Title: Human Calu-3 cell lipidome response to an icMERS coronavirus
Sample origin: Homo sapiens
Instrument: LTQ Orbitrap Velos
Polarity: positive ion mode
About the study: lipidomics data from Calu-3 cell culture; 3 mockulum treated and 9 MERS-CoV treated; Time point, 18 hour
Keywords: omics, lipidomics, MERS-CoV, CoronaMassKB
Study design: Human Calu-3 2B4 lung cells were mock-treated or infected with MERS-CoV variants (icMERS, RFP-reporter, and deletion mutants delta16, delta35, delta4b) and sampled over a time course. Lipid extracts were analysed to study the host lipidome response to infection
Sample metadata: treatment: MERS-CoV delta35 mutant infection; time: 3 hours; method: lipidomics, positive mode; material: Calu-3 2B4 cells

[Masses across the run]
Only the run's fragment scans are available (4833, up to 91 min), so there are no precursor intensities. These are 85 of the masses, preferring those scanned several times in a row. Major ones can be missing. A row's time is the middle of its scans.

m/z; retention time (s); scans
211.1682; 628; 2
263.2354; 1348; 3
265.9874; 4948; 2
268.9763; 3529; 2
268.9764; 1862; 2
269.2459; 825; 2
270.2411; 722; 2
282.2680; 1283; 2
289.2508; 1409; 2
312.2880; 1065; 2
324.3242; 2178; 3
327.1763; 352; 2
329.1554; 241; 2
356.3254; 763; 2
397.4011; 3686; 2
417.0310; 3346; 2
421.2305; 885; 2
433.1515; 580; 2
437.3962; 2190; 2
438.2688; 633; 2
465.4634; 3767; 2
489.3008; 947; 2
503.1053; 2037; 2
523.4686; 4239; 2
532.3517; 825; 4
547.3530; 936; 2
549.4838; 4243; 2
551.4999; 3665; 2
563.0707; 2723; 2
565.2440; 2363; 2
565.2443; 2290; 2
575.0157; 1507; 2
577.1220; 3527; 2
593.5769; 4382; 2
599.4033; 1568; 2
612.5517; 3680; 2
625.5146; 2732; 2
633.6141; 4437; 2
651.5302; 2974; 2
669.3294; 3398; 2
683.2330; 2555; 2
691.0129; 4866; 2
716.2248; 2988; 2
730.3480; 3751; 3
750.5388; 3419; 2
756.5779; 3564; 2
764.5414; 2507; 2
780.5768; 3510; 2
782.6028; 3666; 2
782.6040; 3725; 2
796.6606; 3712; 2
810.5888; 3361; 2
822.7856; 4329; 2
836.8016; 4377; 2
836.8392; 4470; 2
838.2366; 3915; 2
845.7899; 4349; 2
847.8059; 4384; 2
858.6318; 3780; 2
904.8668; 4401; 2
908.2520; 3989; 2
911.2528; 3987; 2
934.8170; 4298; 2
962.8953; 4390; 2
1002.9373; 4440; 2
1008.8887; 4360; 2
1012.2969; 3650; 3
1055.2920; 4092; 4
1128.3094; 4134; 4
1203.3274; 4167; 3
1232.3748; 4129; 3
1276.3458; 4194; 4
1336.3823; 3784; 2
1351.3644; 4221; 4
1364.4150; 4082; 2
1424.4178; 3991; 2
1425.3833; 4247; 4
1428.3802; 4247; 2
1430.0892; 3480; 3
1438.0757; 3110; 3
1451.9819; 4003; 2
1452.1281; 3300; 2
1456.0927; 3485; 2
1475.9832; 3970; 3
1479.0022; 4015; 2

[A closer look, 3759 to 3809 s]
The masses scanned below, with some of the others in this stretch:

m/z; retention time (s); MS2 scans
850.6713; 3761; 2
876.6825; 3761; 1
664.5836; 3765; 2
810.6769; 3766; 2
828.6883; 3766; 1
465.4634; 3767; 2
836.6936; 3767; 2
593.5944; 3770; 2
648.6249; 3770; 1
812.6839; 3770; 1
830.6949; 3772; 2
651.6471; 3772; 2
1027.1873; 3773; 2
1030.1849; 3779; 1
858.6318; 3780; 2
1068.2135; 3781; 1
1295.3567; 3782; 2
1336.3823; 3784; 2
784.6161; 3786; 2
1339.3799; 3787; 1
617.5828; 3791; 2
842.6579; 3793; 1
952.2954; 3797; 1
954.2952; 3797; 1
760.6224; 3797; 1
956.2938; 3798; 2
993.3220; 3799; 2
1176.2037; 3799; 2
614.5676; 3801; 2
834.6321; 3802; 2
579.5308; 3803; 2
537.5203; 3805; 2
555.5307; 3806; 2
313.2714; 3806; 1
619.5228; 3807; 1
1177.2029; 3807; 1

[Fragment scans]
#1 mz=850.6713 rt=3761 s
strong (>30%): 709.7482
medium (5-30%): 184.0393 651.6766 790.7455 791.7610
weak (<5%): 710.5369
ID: Best ion formula, uncertain: C48H93NNaO9+. Another ion of the same compound would help confirm this.

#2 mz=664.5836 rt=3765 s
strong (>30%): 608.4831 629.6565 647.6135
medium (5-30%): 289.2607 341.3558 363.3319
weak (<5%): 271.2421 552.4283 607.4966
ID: Best ion formula, uncertain: C41H78NO5+. Some main peaks are unassigned, so the spectrum may be mixed.

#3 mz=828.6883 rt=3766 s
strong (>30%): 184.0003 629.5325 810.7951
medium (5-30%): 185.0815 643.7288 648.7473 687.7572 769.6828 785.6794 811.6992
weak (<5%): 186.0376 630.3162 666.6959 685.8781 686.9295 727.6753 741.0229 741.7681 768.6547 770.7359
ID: Best ion formula, uncertain: C48H94NO9+. This scan alone may not settle the call.

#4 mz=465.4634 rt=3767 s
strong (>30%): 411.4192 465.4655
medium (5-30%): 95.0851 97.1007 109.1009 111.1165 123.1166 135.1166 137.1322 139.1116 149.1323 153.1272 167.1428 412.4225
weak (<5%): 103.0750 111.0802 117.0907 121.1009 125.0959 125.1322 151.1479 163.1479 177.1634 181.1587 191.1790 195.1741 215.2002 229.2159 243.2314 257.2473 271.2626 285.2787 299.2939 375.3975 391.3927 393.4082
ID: Best ion formula, uncertain: C31H61O2+. Another ion of the same compound would help confirm this. (p = 0.69).
Peak assignments:
  m/z 465.4655 precursor
  m/z 411.4192 C27H55O2+
  m/z 393.4082 C27H53O+
  m/z 391.3927 C27H51O+
  m/z 271.2626 C17H35O2+
  m/z 229.2159 C14H29O2+
  m/z 215.2002 C13H27O2+
  m/z 181.1587 C12H21O+
  m/z 177.1634 C13H21+
  m/z 167.1428 C11H19O+
  m/z 163.1479 C12H19+
  m/z 153.1272 C10H17O+
  m/z 151.1479 C11H19+
  m/z 149.1323 C11H17+
  m/z 139.1116 C9H15O+
  m/z 137.1322 C10H17+
  m/z 135.1166 C10H15+
  m/z 125.1322 C9H17+
  m/z 125.0959 C8H13O+
  m/z 123.1166 C9H15+
  m/z 121.1009 C9H13+
  m/z 111.1165 C8H15+
  m/z 111.0802 C7H11O+
  m/z 109.1009 C8H13+
  m/z 103.0750 C5H11O2+
  m/z 97.1007 C7H13+
  m/z 95.0851 C7H11+

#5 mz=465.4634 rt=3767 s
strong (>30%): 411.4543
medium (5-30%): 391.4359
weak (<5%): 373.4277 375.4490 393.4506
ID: Best ion formula, uncertain: C31H61O2+. Another ion of the same compound would help confirm this. (p = 0.60).
Peak assignments:
  m/z 411.4543 C28H59O+

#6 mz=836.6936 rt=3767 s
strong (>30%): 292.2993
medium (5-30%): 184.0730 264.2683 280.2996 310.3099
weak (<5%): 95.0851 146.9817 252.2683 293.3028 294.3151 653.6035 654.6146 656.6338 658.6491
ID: A weak lead: HexCer 44:3;O2, C50H93NO8, [M+H]+. (p = 0.65).
Peak assignments:
  m/z 310.3099 C20H40NO+
  m/z 292.2993 C20H38N+
  m/z 280.2996 C19H38N+
  m/z 264.2683 C18H34N+
  m/z 252.2683 C17H34N+

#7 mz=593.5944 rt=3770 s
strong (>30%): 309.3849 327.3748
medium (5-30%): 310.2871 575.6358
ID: Best ion formula, uncertain: C38H77N2O2+. This scan alone may not settle the call. Some main peaks are unassigned, so the spectrum may be mixed.

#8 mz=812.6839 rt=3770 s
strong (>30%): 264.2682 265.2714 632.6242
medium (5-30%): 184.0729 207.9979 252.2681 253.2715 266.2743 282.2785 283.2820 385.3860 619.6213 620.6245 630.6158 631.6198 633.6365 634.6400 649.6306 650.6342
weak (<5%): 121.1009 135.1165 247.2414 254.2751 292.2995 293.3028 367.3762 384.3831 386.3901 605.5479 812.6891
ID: Best ion formula, uncertain: C48H95NO6P+. Another ion of the same compound would help confirm this. (p = 0.82).
Peak assignments:
  m/z 812.6891 precursor
  m/z 630.6158 C42H80NO2+
  m/z 384.3831 C24H50NO2+
  m/z 282.2785 C18H36NO+
  m/z 264.2682 C18H34N+
  m/z 252.2681 C17H34N+
  m/z 184.0729 C5H15NO4P+

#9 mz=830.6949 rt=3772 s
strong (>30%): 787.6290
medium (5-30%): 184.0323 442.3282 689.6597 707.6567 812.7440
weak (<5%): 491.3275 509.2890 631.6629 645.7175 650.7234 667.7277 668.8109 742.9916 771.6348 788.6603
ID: The ion is C48H97NO7P+. This scan alone may not settle the call. Some main peaks are unassigned, so the spectrum may be mixed.

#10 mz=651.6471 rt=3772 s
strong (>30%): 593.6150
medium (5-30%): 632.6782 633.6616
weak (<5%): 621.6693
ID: Reads as inorganic or metal-containing ion. This scan alone may not settle the call. (p = 0.78)

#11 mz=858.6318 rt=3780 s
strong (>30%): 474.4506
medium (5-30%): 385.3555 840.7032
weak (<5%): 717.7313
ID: The ion is C51H89NO7P+. (p = 0.96). Likely class: Glycerophospholipids. This scan alone may not settle the call.
Peak assignments:
  m/z 474.4506 C28H60NO4+

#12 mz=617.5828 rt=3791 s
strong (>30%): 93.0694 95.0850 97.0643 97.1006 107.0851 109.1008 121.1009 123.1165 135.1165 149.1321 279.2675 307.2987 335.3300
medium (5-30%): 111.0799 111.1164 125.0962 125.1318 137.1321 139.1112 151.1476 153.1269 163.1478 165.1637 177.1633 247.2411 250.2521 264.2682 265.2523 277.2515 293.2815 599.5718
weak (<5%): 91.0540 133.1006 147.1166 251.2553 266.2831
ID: Best ion formula, uncertain: C41H77O3+. This scan alone may not settle the call. (p = 0.76).
Peak assignments:
  m/z 335.3300 C23H43O+
  m/z 307.2987 C21H39O+
  m/z 279.2675 C19H35O+
  m/z 277.2515 C19H33O+
  m/z 265.2523 C18H33O+
  m/z 247.2411 C18H31+
  m/z 177.1633 C13H21+
  m/z 165.1637 C12H21+
  m/z 163.1478 C12H19+
  m/z 153.1269 C10H17O+
  m/z 151.1476 C11H19+
  m/z 149.1321 C11H17+
  m/z 147.1166 C11H15+
  m/z 139.1112 C9H15O+
  m/z 137.1321 C10H17+
  m/z 135.1165 C10H15+
  m/z 133.1006 C10H13+
  m/z 125.1318 C9H17+
  m/z 125.0962 C8H13O+
  m/z 123.1165 C9H15+
  m/z 121.1009 C9H13+
  m/z 111.1164 C8H15+
  m/z 111.0799 C7H11O+
  m/z 109.1008 C8H13+
  m/z 107.0851 C8H11+
  m/z 97.1006 C7H13+
  m/z 97.0643 C6H9O+
  m/z 95.0850 C7H11+
  m/z 93.0694 C7H9+
  m/z 91.0540 C7H7+

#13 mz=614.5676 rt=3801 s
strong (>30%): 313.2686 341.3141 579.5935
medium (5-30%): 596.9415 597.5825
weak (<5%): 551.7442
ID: Best ion formula, uncertain: C37H76NO5+. Some main peaks are unassigned, so the spectrum may be mixed.

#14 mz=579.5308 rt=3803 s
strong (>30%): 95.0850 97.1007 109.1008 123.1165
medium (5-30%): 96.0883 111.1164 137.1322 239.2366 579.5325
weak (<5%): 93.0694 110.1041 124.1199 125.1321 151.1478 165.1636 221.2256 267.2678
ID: Best ion formula, uncertain: C37H71O4+.
Peak assignments:
  m/z 579.5325 precursor
  m/z 239.2366 C16H31O+
  m/z 151.1478 C11H19+
  m/z 137.1322 C10H17+
  m/z 123.1165 C9H15+
  m/z 111.1164 C8H15+
  m/z 109.1008 C8H13+
  m/z 97.1007 C7H13+
  m/z 95.0850 C7H11+

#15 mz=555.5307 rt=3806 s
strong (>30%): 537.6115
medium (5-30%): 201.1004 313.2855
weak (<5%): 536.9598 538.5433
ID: Reads as inorganic or metal-containing ion. (p = 0.80)

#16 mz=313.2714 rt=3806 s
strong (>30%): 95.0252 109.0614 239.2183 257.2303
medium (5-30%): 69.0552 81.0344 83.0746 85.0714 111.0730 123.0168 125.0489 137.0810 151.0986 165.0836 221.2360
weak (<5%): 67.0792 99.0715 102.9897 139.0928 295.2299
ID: Best ion formula, uncertain: C19H37O3+. This scan alone may not settle the call. Some main peaks are unassigned, so the spectrum may be mixed.

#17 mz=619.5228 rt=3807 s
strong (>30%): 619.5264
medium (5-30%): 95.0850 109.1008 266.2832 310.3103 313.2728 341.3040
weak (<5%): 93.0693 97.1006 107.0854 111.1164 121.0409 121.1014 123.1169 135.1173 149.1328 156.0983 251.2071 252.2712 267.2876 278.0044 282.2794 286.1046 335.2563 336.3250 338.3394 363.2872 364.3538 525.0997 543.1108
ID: Ion C37H72NaO5+, likely [M+Na]+ of C37H72O5; structure open. (p = 0.88).
Peak assignments:
  m/z 619.5264 precursor
  m/z 363.2872 C21H40NaO3+
  m/z 341.3040 C21H41O3+
  m/z 335.2563 C21H35O3+
  m/z 313.2728 C19H37O3+
  m/z 149.1328 C11H17+
  m/z 135.1173 C10H15+
  m/z 123.1169 C9H15+
  m/z 121.1014 C9H13+
  m/z 111.1164 C8H15+
  m/z 109.1008 C8H13+
  m/z 97.1006 C7H13+
  m/z 95.0850 C7H11+
  m/z 93.0693 C7H9+

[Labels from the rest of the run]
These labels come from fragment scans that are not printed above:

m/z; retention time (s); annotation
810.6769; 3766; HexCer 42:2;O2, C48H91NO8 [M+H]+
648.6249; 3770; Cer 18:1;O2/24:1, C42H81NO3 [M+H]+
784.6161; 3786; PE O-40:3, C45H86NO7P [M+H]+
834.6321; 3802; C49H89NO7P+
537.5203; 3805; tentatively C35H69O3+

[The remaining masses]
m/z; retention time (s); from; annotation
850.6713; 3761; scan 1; tentatively C48H93NNaO9+
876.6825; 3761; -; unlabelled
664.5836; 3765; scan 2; tentatively C41H78NO5+ (the spectrum may be mixed)
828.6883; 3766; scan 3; tentatively C48H94NO9+
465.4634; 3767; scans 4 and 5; tentatively C31H61O2+
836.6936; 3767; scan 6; tentatively HexCer 44:3;O2, C50H93NO8 [M+H]+
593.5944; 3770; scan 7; tentatively C38H77N2O2+ (the spectrum may be mixed)
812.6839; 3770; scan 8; tentatively C48H95NO6P+
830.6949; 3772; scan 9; probably C48H97NO7P+ (the spectrum may be mixed)
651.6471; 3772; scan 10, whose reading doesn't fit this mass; unlabelled
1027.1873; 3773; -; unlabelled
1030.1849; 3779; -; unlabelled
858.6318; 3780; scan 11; probably C51H89NO7P+
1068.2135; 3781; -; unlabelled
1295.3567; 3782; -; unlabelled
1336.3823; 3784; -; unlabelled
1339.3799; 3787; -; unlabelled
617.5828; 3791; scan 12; tentatively C41H77O3+
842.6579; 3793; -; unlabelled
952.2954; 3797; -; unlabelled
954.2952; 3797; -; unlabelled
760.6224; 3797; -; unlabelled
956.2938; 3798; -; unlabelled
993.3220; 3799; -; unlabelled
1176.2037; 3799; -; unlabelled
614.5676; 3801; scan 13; tentatively C37H76NO5+ (the spectrum may be mixed)
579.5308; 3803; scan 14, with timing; probably [M+H-H2O]+ of the molecule that gives 619.5228 (C37H72O5)
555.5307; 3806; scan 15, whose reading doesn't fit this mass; unlabelled
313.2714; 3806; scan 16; tentatively C19H37O3+ (the spectrum may be mixed)
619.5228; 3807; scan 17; probably C37H72O5 [M+Na]+
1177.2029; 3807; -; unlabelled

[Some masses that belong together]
- At 3807 s, 2 masses probably come from one molecule, C37H72O5: 619.5228 [M+Na]+ and 579.5308 [M+H-H2O]+.